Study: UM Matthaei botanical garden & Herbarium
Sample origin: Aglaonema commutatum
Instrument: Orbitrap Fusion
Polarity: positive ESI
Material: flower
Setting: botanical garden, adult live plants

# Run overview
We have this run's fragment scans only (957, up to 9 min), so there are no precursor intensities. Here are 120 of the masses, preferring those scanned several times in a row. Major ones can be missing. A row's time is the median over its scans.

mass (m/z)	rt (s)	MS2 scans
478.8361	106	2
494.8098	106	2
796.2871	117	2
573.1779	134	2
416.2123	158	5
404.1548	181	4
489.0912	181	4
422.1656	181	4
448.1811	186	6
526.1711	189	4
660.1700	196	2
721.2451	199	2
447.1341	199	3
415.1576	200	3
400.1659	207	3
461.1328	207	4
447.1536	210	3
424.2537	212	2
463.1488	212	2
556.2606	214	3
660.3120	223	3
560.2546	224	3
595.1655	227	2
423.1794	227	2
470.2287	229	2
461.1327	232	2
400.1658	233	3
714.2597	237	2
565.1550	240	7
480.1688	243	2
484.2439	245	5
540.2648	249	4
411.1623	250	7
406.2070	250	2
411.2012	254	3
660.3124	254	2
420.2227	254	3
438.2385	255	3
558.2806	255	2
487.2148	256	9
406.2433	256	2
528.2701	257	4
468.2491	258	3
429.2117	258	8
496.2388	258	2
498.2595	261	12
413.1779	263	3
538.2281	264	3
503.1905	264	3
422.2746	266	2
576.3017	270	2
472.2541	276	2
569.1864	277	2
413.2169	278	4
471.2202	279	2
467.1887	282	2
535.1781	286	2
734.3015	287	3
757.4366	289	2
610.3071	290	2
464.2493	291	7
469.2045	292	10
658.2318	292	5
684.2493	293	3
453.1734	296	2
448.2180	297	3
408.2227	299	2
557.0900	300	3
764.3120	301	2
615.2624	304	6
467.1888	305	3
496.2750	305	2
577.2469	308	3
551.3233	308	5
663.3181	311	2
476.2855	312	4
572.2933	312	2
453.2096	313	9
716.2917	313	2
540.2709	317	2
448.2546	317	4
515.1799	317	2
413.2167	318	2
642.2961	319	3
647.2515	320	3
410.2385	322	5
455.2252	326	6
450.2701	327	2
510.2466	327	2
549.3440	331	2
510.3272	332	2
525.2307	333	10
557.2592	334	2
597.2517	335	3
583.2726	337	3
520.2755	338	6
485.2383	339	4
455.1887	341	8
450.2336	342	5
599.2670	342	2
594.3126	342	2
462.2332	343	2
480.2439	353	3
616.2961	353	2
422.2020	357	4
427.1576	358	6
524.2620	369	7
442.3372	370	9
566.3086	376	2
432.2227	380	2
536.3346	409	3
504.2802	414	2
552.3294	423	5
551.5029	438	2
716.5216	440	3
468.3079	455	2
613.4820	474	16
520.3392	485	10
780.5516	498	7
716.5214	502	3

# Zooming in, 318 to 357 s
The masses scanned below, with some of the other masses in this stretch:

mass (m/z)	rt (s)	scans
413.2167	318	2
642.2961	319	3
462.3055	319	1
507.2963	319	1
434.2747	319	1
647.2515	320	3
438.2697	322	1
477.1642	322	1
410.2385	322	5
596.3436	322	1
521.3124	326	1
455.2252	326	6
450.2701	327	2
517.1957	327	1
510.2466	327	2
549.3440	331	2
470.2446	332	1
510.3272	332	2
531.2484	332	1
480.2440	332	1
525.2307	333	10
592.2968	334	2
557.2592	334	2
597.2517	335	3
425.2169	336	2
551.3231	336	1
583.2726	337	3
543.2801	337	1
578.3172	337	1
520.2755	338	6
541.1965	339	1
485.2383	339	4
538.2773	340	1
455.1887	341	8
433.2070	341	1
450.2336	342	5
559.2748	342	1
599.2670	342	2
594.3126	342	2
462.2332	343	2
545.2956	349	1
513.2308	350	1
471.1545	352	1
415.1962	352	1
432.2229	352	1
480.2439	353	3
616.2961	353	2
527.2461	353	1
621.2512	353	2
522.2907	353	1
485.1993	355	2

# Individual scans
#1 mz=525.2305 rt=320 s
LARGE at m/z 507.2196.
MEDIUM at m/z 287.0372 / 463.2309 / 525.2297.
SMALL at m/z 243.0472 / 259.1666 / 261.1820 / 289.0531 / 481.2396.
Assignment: Likely formula C24H38O11 ([M+Na]+, ion C24H38NaO11+). Confidence 0.91.
Assigned peaks: 525.2297 C24H38NaO11+ precursor; 507.2196 C24H36NaO10+ (loss of H2O); 481.2396 C23H38NaO9+ (loss of CO2); 463.2309 C23H36NaO8+ (loss of CH2O3); 289.0531 C9H14NaO9+; 287.0372 C9H12NaO9+; 261.1820 C15H26NaO2+; 259.1666 C15H24NaO2+; 243.0472 C8H12NaO7+

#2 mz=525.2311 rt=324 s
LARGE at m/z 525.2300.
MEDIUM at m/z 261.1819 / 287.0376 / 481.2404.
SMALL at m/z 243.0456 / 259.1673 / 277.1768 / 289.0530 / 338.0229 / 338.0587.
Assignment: Likely formula C24H38O11 ([M+Na]+, ion C24H38NaO11+). Confidence 0.92.
Assigned peaks: 525.2300 C24H38NaO11+ precursor; 481.2404 C23H38NaO9+ (loss of CO2); 289.0530 C9H14NaO9+; 287.0376 C9H12NaO9+; 277.1768 C15H26NaO3+; 261.1819 C15H26NaO2+; 259.1673 C15H24NaO2+

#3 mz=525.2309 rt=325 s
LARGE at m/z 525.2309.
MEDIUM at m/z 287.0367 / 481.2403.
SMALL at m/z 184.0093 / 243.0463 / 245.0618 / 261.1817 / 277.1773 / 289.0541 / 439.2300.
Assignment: Likely formula C24H38O11 ([M+Na]+, ion C24H38NaO11+). Confidence 0.94.
Assigned peaks: 525.2309 C24H38NaO11+ precursor; 481.2403 C23H38NaO9+ (loss of CO2); 439.2300 C21H36NaO8+ (loss of C3H2O3); 289.0541 C9H14NaO9+; 287.0367 C9H12NaO9+; 277.1773 C15H26NaO3+; 261.1817 C15H26NaO2+

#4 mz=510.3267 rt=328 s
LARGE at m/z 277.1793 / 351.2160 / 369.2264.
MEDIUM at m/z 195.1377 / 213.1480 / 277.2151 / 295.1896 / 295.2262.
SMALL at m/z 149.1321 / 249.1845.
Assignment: Ion formula probably C24H48NO10+. Confidence 0.58.
Assigned peaks: 277.2151 C18H29O2+; 277.1793 C17H25O3+; 249.1845 C16H25O2+; 213.1480 C12H21O3+; 195.1377 C12H19O2+; 149.1321 C11H17+

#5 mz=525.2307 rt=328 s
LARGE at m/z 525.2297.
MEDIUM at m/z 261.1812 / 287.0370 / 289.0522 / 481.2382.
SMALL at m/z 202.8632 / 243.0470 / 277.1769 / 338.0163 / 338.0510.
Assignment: Likely formula C24H38O11 ([M+Na]+, ion C24H38NaO11+).

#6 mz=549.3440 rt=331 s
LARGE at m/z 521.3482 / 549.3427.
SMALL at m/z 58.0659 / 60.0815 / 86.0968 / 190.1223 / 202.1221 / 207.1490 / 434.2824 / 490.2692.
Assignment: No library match. No formula scored well. Losses from the precursor: CO to 521.3482, C3H9N to 490.2692. By mass alone: 86.0968 C5H12N+, 60.0815 C3H10N+.

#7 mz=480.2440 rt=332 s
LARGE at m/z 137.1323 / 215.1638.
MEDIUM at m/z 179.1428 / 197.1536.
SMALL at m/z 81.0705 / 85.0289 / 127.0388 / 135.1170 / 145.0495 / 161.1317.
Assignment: Likely formula C21H34O11 ([M+NH4]+, ion C21H38NO11+). This scan alone may not settle the call. Confidence 0.87.
Assigned peaks: 215.1638 C12H23O3+; 197.1536 C12H21O2+; 179.1428 C12H19O+; 161.1317 C12H17+; 145.0495 C6H9O4+; 137.1323 C10H17+; 135.1170 C10H15+; 127.0388 C6H7O3+; 85.0289 C4H5O2+; 81.0705 C6H9+

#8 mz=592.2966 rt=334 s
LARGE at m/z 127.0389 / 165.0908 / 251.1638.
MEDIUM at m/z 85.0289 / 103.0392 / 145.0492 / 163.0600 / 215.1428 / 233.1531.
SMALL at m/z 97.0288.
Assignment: Likely formula C27H42O13 ([M+NH4]+, ion C27H46NO13+). Confidence 0.99.
Assigned peaks: 251.1638 C15H23O3+; 233.1531 C15H21O2+; 215.1428 C15H19O+; 165.0908 C10H13O2+; 163.0600 C6H11O5+; 145.0492 C6H9O4+; 127.0389 C6H7O3+; 103.0392 C4H7O3+; 97.0288 C5H5O2+; 85.0289 C4H5O2+

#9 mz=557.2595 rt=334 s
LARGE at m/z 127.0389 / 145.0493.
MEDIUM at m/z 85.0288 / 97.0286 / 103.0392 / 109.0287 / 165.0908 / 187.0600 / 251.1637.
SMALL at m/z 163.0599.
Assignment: Appears at about the same time as scan 8, and the two masses fit one molecule, C27H42O13, as [M+NH4]+ there and [M+H-H2O]+ here. So this ion is probably C27H41O12+.
Assigned peaks: 251.1637 C15H23O3+; 187.0600 C8H11O5+; 165.0908 C10H13O2+; 163.0599 C6H11O5+; 145.0493 C6H9O4+; 127.0389 C6H7O3+; 109.0287 C6H5O2+; 103.0392 C4H7O3+; 97.0286 C5H5O2+; 85.0288 C4H5O2+

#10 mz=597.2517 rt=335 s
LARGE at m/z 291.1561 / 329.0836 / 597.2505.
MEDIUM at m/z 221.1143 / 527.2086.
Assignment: Appears at about the same time as scan 8, and together they fit one molecule, C27H42O13, as [M+NH4]+ there and [M+Na]+ here. The ion is then C27H42NaO13+.
Assigned peaks: 597.2505 C27H42NaO13+ precursor; 527.2086 C23H36NaO12+ (loss of C4H6O); 329.0836 C12H18NaO9+; 291.1561 C15H24NaO4+; 221.1143 C11H18NaO3+

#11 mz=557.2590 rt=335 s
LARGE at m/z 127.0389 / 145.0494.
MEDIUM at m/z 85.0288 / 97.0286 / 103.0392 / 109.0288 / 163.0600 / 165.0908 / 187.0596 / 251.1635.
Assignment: Comes out with scan 8, and the two masses fit one molecule, C27H42O13, as [M+NH4]+ there and [M+H-H2O]+ here. The ion is then C27H41O12+.
Assigned peaks: 251.1635 C15H23O3+; 187.0596 C8H11O5+; 165.0908 C10H13O2+; 163.0600 C6H11O5+; 145.0494 C6H9O4+; 127.0389 C6H7O3+; 109.0288 C6H5O2+; 103.0392 C4H7O3+; 97.0286 C5H5O2+; 85.0288 C4H5O2+

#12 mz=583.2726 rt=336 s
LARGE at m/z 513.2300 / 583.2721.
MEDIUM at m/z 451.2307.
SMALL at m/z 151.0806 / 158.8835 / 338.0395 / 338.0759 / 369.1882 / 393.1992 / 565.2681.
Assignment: Ion formula probably C27H44NaO12+. Confidence 0.53.
Assigned peaks: 583.2721 C27H44NaO12+ precursor; 513.2300 C23H38NaO11+ (loss of C4H6O); 451.2307 C22H36NaO8+; 369.1882 C17H30NaO7+

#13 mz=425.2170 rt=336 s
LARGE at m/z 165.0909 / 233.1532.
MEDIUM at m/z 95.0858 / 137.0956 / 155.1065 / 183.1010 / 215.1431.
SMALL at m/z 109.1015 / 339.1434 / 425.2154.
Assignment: Ion formula C22H33O8+; adduct and structure open. Confidence 0.95.
Assigned peaks: 425.2154 C22H33O8+ precursor; 339.1434 C17H23O7+ (loss of C5H10O); 233.1532 C15H21O2+; 215.1431 C15H19O+; 183.1010 C10H15O3+; 165.0909 C10H13O2+; 155.1065 C9H15O2+; 137.0956 C9H13O+; 109.1015 C8H13+; 95.0858 C7H11+

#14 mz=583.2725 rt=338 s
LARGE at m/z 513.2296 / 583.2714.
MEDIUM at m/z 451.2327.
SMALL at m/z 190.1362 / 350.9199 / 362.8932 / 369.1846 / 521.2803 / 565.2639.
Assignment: Ion formula probably C27H44NaO12+. Confidence 0.53.
Assigned peaks: 583.2714 C27H44NaO12+ precursor; 565.2639 C27H42NaO11+ (loss of H2O); 513.2296 C23H38NaO11+ (loss of C4H6O); 451.2327 C24H35O8+

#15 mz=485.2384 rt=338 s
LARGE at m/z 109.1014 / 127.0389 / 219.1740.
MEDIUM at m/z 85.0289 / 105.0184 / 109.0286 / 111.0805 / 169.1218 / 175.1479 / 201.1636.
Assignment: Likely formula C24H36O10 ([M+H]+, ion C24H37O10+). Confidence 0.76.
Assigned peaks: 219.1740 C15H23O+; 201.1636 C15H21+; 175.1479 C13H19+; 169.1218 C10H17O2+; 127.0389 C6H7O3+; 111.0805 C7H11O+; 109.1014 C8H13+; 109.0286 C6H5O2+; 105.0184 C3H5O4+; 85.0289 C4H5O2+

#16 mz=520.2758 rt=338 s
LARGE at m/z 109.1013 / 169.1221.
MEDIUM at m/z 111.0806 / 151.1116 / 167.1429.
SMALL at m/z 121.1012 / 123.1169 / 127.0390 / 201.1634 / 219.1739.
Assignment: Likely formula C24H38O11 ([M+NH4]+, ion C24H42NO11+). Confidence 0.99.
Assigned peaks: 219.1739 C15H23O+; 201.1634 C15H21+; 169.1221 C10H17O2+; 167.1429 C11H19O+; 151.1116 C10H15O+; 127.0390 C6H7O3+; 123.1169 C9H15+; 121.1012 C9H13+; 111.0806 C7H11O+; 109.1013 C8H13+

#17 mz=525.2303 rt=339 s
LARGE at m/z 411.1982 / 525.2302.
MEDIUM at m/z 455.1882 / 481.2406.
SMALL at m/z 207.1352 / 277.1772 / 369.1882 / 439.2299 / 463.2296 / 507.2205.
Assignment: Likely formula C24H38O11 ([M+Na]+, ion C24H38NaO11+). Confidence 0.97.
Assigned peaks: 525.2302 C24H38NaO11+ precursor; 507.2205 C24H36NaO10+ (loss of H2O); 481.2406 C23H38NaO9+ (loss of CO2); 463.2296 C23H36NaO8+ (loss of CH2O3); 455.1882 C20H32NaO10+ (loss of C4H6O); 439.2299 C21H36NaO8+ (loss of C3H2O3); 411.1982 C19H32NaO8+; 369.1882 C17H30NaO7+; 277.1772 C15H26NaO3+; 207.1352 C11H20NaO2+

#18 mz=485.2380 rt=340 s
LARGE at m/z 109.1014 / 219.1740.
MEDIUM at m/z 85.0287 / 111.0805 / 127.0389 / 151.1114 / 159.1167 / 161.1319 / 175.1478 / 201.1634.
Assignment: Appears at about the same time as scan 16, and together they fit one molecule, C24H38O11, as [M+NH4]+ there and [M+H-H2O]+ here. The ion is then C24H37O10+.
Assigned peaks: 219.1740 C15H23O+; 201.1634 C15H21+; 175.1478 C13H19+; 161.1319 C12H17+; 159.1167 C12H15+; 151.1114 C10H15O+; 127.0389 C6H7O3+; 111.0805 C7H11O+; 109.1014 C8H13+; 85.0287 C4H5O2+

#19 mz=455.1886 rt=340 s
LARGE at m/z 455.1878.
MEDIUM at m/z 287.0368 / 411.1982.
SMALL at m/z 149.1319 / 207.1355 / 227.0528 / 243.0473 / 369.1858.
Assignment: Likely formula C20H32O10 ([M+Na]+, ion C20H32NaO10+). Confidence 0.83.
Assigned peaks: 455.1878 C20H32NaO10+ precursor; 411.1982 C19H32NaO8+ (loss of CO2); 287.0368 C9H12NaO9+; 243.0473 C8H12NaO7+; 227.0528 C8H12NaO6+; 207.1355 C11H20NaO2+; 149.1319 C11H17+

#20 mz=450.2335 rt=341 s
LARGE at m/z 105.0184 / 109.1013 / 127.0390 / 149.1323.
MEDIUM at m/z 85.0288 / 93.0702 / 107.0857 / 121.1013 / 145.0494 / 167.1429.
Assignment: Comes out with scan 19, and the two masses fit one molecule, C20H32O10, as [M+Na]+ there and [M+NH4]+ here. So this ion is probably C20H36NO10+.
Assigned peaks: 167.1429 C11H19O+; 149.1323 C11H17+; 145.0494 C6H9O4+; 127.0390 C6H7O3+; 121.1013 C9H13+; 109.1013 C8H13+; 107.0857 C8H11+; 105.0184 C3H5O4+; 93.0702 C7H9+; 85.0288 C4H5O2+

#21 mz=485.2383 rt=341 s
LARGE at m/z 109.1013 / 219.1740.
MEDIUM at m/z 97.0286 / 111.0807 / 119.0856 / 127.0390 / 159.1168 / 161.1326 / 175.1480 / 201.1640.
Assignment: Comes out with scan 16, and together they fit one molecule, C24H38O11, as [M+NH4]+ there and [M+H-H2O]+ here. The ion is then C24H37O10+.
Assigned peaks: 219.1740 C15H23O+; 201.1640 C15H21+; 175.1480 C13H19+; 161.1326 C12H17+; 159.1168 C12H15+; 127.0390 C6H7O3+; 119.0856 C9H11+; 111.0807 C7H11O+; 109.1013 C8H13+; 97.0286 C5H5O2+

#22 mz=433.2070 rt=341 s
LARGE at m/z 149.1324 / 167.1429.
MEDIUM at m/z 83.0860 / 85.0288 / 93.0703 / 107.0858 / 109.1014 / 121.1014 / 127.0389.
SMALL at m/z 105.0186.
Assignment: Comes out with scan 19, and together they fit one molecule, C20H32O10, as [M+Na]+ there and [M+H]+ here. That would make the ion C20H33O10+.
Assigned peaks: 167.1429 C11H19O+; 149.1324 C11H17+; 127.0389 C6H7O3+; 121.1014 C9H13+; 109.1014 C8H13+; 107.0858 C8H11+; 105.0186 C3H5O4+; 93.0703 C7H9+; 85.0288 C4H5O2+; 83.0860 C6H11+

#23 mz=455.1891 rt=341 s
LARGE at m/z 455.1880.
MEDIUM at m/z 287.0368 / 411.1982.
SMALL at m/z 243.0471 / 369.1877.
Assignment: Likely formula C20H32O10 ([M+Na]+, ion C20H32NaO10+). Confidence 0.83.
Assigned peaks: 455.1880 C20H32NaO10+ precursor; 411.1982 C19H32NaO8+ (loss of CO2); 369.1877 C17H30NaO7+ (loss of C3H2O3); 287.0368 C9H12NaO9+; 243.0471 C8H12NaO7+

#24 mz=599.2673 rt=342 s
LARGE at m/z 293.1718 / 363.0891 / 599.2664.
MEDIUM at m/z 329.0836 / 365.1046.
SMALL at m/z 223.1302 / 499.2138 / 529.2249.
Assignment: Likely formula C27H44O13 ([M+Na]+, ion C27H44NaO13+). Confidence 0.96.
Assigned peaks: 599.2664 C27H44NaO13+ precursor; 529.2249 C23H38NaO12+ (loss of C4H6O); 499.2138 C22H36NaO11+; 365.1046 C12H22NaO11+; 363.0891 C12H20NaO11+; 329.0836 C12H18NaO9+; 293.1718 C15H26NaO4+; 223.1302 C11H20NaO3+

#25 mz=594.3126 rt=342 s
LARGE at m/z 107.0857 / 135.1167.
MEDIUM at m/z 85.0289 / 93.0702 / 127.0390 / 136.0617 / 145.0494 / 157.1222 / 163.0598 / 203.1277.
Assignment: Comes out with scan 24, and together they fit one molecule, C27H44O13, as [M+Na]+ there and [M+NH4]+ here. The ion is then C27H48NO13+.
Assigned peaks: 203.1277 C10H19O4+; 163.0598 C6H11O5+; 157.1222 C9H17O2+; 145.0494 C6H9O4+; 135.1167 C10H15+; 127.0390 C6H7O3+; 107.0857 C8H11+; 93.0702 C7H9+; 85.0289 C4H5O2+

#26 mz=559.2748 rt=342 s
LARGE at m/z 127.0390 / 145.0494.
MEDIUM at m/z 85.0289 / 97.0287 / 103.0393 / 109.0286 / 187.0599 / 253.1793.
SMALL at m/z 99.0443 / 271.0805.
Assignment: Ion formula probably C27H43O12+. Confidence 0.88.
Assigned peaks: 271.0805 C12H15O7+; 253.1793 C15H25O3+; 187.0599 C8H11O5+; 145.0494 C6H9O4+; 127.0390 C6H7O3+; 109.0286 C6H5O2+; 103.0393 C4H7O3+; 99.0443 C5H7O2+; 97.0287 C5H5O2+; 85.0289 C4H5O2+

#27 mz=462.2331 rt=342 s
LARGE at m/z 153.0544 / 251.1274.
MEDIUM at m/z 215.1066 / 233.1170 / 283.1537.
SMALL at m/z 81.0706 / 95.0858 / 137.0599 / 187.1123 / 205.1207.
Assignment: Likely formula C21H32O10 ([M+NH4]+, ion C21H36NO10+). Confidence 0.91.
Assigned peaks: 283.1537 C15H23O5+; 251.1274 C14H19O4+; 233.1170 C14H17O3+; 215.1066 C14H15O2+; 187.1123 C13H15O+; 153.0544 C8H9O3+; 137.0599 C8H9O2+; 95.0858 C7H11+; 81.0706 C6H9+

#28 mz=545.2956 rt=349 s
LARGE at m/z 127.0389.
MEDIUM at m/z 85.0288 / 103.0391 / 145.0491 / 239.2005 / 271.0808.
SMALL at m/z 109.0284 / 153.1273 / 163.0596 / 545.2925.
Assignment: Ion formula probably C27H45O11+. Confidence 0.65.
Assigned peaks: 545.2925 C27H45O11+ precursor; 271.0808 C12H15O7+; 239.2005 C15H27O2+; 163.0596 C6H11O5+; 153.1273 C10H17O+; 145.0491 C6H9O4+; 127.0389 C6H7O3+; 109.0284 C6H5O2+; 103.0391 C4H7O3+; 85.0288 C4H5O2+

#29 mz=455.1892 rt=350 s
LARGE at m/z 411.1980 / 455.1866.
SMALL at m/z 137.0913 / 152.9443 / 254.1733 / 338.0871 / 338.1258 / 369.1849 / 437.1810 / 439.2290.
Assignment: Likely formula C20H32O10 ([M+Na]+, ion C20H32NaO10+). This scan alone may not settle the call. Confidence 0.87.
Assigned peaks: 455.1866 C20H32NaO10+ precursor; 411.1980 C19H32NaO8+ (loss of CO2)

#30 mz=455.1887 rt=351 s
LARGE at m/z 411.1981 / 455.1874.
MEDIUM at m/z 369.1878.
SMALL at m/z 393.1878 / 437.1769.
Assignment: Likely formula C20H32O10 ([M+Na]+, ion C20H32NaO10+). Confidence 0.79.
Assigned peaks: 455.1874 C20H32NaO10+ precursor; 437.1769 C20H30NaO9+ (loss of H2O); 411.1981 C19H32NaO8+ (loss of CO2); 393.1878 C19H30NaO7+ (loss of CH2O3); 369.1878 C17H30NaO7+ (loss of C3H2O3)

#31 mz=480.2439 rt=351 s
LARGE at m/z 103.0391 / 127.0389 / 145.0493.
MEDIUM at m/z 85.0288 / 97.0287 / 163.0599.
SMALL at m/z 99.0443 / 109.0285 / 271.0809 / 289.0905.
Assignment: Likely formula C21H34O11 ([M+NH4]+, ion C21H38NO11+). Confidence 0.99.
Assigned peaks: 163.0599 C6H11O5+; 145.0493 C6H9O4+; 127.0389 C6H7O3+; 109.0285 C6H5O2+; 103.0391 C4H7O3+; 99.0443 C5H7O2+; 97.0287 C5H5O2+; 85.0288 C4H5O2+

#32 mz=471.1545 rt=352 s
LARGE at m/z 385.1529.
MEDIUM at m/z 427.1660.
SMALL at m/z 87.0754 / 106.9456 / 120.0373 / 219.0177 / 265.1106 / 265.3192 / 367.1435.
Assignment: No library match. Candidate ion formulas, none certain: C19H27N4O8S+, score 0.12. Losses from the precursor: CO2 to 427.1660.

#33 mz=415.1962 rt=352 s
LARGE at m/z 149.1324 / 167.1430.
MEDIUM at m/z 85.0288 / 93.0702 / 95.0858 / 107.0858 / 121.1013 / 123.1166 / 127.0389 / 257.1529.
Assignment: Likely formula C20H30O9 ([M+H]+, ion C20H31O9+). Confidence 0.80.
Assigned peaks: 257.1529 C17H21O2+; 167.1430 C11H19O+; 149.1324 C11H17+; 127.0389 C6H7O3+; 123.1166 C9H15+; 121.1013 C9H13+; 107.0858 C8H11+; 95.0858 C7H11+; 93.0702 C7H9+; 85.0288 C4H5O2+

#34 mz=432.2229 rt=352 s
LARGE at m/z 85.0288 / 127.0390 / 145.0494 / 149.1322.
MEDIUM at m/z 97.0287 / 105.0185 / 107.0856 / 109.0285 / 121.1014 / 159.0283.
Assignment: Appears at about the same time as scan 33, and the two masses fit one molecule, C20H30O9, as [M+H]+ there and [M+NH4]+ here. That would make the ion C20H34NO9+.
Assigned peaks: 159.0283 C6H7O5+; 149.1322 C11H17+; 145.0494 C6H9O4+; 127.0390 C6H7O3+; 121.1014 C9H13+; 109.0285 C6H5O2+; 107.0856 C8H11+; 105.0185 C3H5O4+; 97.0287 C5H5O2+; 85.0288 C4H5O2+

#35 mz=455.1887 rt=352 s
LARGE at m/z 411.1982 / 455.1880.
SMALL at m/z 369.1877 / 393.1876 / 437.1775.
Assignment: Likely formula C20H32O10 ([M+Na]+, ion C20H32NaO10+). Confidence 0.80.
Assigned peaks: 455.1880 C20H32NaO10+ precursor; 437.1775 C20H30NaO9+ (loss of H2O); 411.1982 C19H32NaO8+ (loss of CO2); 393.1876 C19H30NaO7+ (loss of CH2O3); 369.1877 C17H30NaO7+ (loss of C3H2O3)

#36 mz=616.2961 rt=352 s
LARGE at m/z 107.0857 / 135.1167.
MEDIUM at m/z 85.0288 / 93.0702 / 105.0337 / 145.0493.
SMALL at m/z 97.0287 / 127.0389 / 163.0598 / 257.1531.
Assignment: Likely formula C29H42O13 ([M+NH4]+, ion C29H46NO13+). Confidence 0.99. Class: Prenol lipids.
Assigned peaks: 257.1531 C17H21O2+; 163.0598 C6H11O5+; 145.0493 C6H9O4+; 135.1167 C10H15+; 127.0389 C6H7O3+; 107.0857 C8H11+; 105.0337 C7H5O+; 97.0287 C5H5O2+; 93.0702 C7H9+; 85.0288 C4H5O2+

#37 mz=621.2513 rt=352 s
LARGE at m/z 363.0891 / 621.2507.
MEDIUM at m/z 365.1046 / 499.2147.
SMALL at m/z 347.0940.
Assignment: Elutes with scan 36, and together they fit one molecule, C29H42O13, as [M+NH4]+ there and [M+Na]+ here. So this ion is probably C29H42NaO13+.
Assigned peaks: 621.2507 C29H42NaO13+ precursor; 499.2147 C22H36NaO11+; 365.1046 C12H22NaO11+; 363.0891 C12H20NaO11+; 347.0940 C12H20NaO10+

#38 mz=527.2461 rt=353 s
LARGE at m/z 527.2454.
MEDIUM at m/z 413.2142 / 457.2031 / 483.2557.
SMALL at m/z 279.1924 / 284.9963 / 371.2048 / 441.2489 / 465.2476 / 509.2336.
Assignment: Ion formula probably C24H40NaO11+. Confidence 0.82.
Assigned peaks: 527.2454 C24H40NaO11+ precursor; 509.2336 C24H38NaO10+ (loss of H2O); 483.2557 C23H40NaO9+ (loss of CO2); 465.2476 C23H38NaO8+ (loss of CH2O3); 457.2031 C20H34NaO10+ (loss of C4H6O); 441.2489 C23H37O8+ (loss of CH3NaO3); 413.2142 C19H34NaO8+; 371.2048 C17H32NaO7+; 279.1924 C15H28NaO3+

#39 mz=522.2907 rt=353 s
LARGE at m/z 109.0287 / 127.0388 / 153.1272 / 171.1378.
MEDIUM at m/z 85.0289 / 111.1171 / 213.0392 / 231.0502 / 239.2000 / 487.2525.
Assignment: Likely formula C24H40O11 ([M+NH4]+, ion C24H44NO11+). Confidence 0.98.
Assigned peaks: 487.2525 C24H39O10+ (loss of H2O + NH3); 239.2000 C15H27O2+; 231.0502 C9H11O7+; 213.0392 C9H9O6+; 171.1378 C10H19O2+; 153.1272 C10H17O+; 127.0388 C6H7O3+; 111.1171 C8H15+; 109.0287 C6H5O2+; 85.0289 C4H5O2+

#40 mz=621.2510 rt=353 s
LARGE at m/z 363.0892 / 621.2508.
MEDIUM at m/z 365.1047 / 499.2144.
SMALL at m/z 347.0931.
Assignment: Appears at about the same time as scan 36, and the two masses fit one molecule, C29H42O13, as [M+NH4]+ there and [M+Na]+ here. So this ion is probably C29H42NaO13+.
Assigned peaks: 621.2508 C29H42NaO13+ precursor; 499.2144 C22H36NaO11+; 365.1047 C12H22NaO11+; 363.0892 C12H20NaO11+

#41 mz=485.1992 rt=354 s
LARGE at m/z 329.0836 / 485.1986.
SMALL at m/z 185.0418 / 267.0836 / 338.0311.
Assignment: Appears at about the same time as scan 31, and the two masses fit one molecule, C21H34O11, as [M+NH4]+ there and [M+Na]+ here. That would make the ion C21H34NaO11+.
Assigned peaks: 485.1986 C21H34NaO11+ precursor; 329.0836 C12H18NaO9+; 267.0836 C11H16NaO6+; 185.0418 C6H10NaO5+

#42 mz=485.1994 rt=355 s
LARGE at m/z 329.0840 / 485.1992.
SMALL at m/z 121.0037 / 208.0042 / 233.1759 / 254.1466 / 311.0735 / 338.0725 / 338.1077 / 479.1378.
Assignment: Elutes with scan 31, and the two masses fit one molecule, C21H34O11, as [M+NH4]+ there and [M+Na]+ here. The ion is then C21H34NaO11+.
Assigned peaks: 485.1992 C21H34NaO11+ precursor; 329.0840 C12H18NaO9+; 311.0735 C12H16NaO8+

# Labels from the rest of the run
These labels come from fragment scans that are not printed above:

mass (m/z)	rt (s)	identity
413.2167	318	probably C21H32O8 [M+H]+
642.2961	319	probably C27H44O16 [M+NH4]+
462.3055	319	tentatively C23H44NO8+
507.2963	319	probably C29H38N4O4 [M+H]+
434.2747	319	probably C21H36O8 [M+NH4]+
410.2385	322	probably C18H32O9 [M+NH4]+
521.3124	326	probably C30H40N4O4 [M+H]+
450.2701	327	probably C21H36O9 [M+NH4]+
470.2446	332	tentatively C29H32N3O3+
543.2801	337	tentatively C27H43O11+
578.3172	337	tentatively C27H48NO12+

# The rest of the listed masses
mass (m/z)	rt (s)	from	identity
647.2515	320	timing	probably [M+Na]+ of the molecule that gives 642.2961 (C27H44O16)
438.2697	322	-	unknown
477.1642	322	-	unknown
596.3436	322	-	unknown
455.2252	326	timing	probably [M+Na]+ of the molecule that gives 450.2701 (C21H36O9)
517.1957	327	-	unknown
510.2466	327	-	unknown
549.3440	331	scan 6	unknown
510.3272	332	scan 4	tentatively C24H48NO10+
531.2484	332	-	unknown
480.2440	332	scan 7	probably C21H34O11 [M+NH4]+
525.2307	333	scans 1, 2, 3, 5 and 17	probably C24H38O11 [M+Na]+
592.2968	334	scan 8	probably C27H42O13 [M+NH4]+
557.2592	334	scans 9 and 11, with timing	probably [M+H-H2O]+ of the molecule that gives 592.2968 (C27H42O13)
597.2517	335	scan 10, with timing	probably [M+Na]+ of the molecule that gives 592.2968 (C27H42O13)
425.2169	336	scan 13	C22H33O8+
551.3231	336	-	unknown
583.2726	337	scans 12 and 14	tentatively C27H44NaO12+
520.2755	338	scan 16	probably C24H38O11 [M+NH4]+
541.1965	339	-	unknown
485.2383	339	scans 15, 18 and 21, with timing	probably [M+H-H2O]+ of the molecule that gives 520.2755 (C24H38O11)
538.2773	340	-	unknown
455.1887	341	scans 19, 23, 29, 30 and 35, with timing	probably [M+Na]+ of the molecule that gives 433.2070 (C20H32O10)
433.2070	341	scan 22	probably C20H32O10 [M+H]+
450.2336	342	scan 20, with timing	probably [M+NH4]+ of the molecule that gives 433.2070 (C20H32O10)
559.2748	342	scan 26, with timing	probably [M+H-H2O]+ of the molecule that gives 594.3126 (C27H44O13)
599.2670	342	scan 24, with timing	probably [M+Na]+ of the molecule that gives 594.3126 (C27H44O13)
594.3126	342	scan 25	probably C27H44O13 [M+NH4]+
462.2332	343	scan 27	probably C21H32O10 [M+NH4]+
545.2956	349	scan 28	tentatively C27H45O11+
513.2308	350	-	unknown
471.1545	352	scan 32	unknown
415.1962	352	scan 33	probably C20H30O9 [M+H]+
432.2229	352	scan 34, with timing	probably [M+NH4]+ of the molecule that gives 415.1962 (C20H30O9)
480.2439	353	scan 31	probably C21H34O11 [M+NH4]+
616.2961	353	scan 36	probably C29H42O13 [M+NH4]+
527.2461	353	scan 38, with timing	probably [M+Na]+ of the molecule that gives 522.2907 (C24H40O11)
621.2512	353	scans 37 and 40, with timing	probably [M+Na]+ of the molecule that gives 616.2961 (C29H42O13)
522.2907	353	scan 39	probably C24H40O11 [M+NH4]+
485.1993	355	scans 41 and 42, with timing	probably [M+Na]+ of the molecule that gives 480.2439 (C21H34O11)

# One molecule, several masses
- At 319 s, 2 masses probably come from one molecule, C27H44O16: 642.2961 [M+NH4]+ and 647.2515 [M+Na]+.
- At 327 s, 2 masses probably come from one molecule, C21H36O9: 450.2701 [M+NH4]+ and 455.2252 [M+Na]+.
- At 334 s, 3 masses probably come from one molecule, C27H42O13: 592.2968 [M+NH4]+, 597.2517 [M+Na]+ and 557.2592 [M+H-H2O]+.
- At 338 s, 2 masses probably come from one molecule, C24H38O11: 520.2755 [M+NH4]+ and 485.2383 [M+H-H2O]+.
- At 341 s, 3 masses probably come from one molecule, C20H32O10: 433.2070 [M+H]+, 455.1887 [M+Na]+ and 450.2336 [M+NH4]+.
- At 342 s, 3 masses probably come from one molecule, C27H44O13: 594.3126 [M+NH4]+, 599.2670 [M+Na]+ and 559.2748 [M+H-H2O]+.
- At 352 s, 2 masses probably come from one molecule, C20H30O9: 415.1962 [M+H]+ and 432.2229 [M+NH4]+.
- At 353 s, 2 masses probably come from one molecule, C21H34O11: 480.2439 [M+NH4]+ and 485.1993 [M+Na]+.
- At 353 s, 2 masses probably come from one molecule, C29H42O13: 616.2961 [M+NH4]+ and 621.2512 [M+Na]+.
- At 353 s, 2 masses probably come from one molecule, C24H40O11: 522.2907 [M+NH4]+ and 527.2461 [M+Na]+.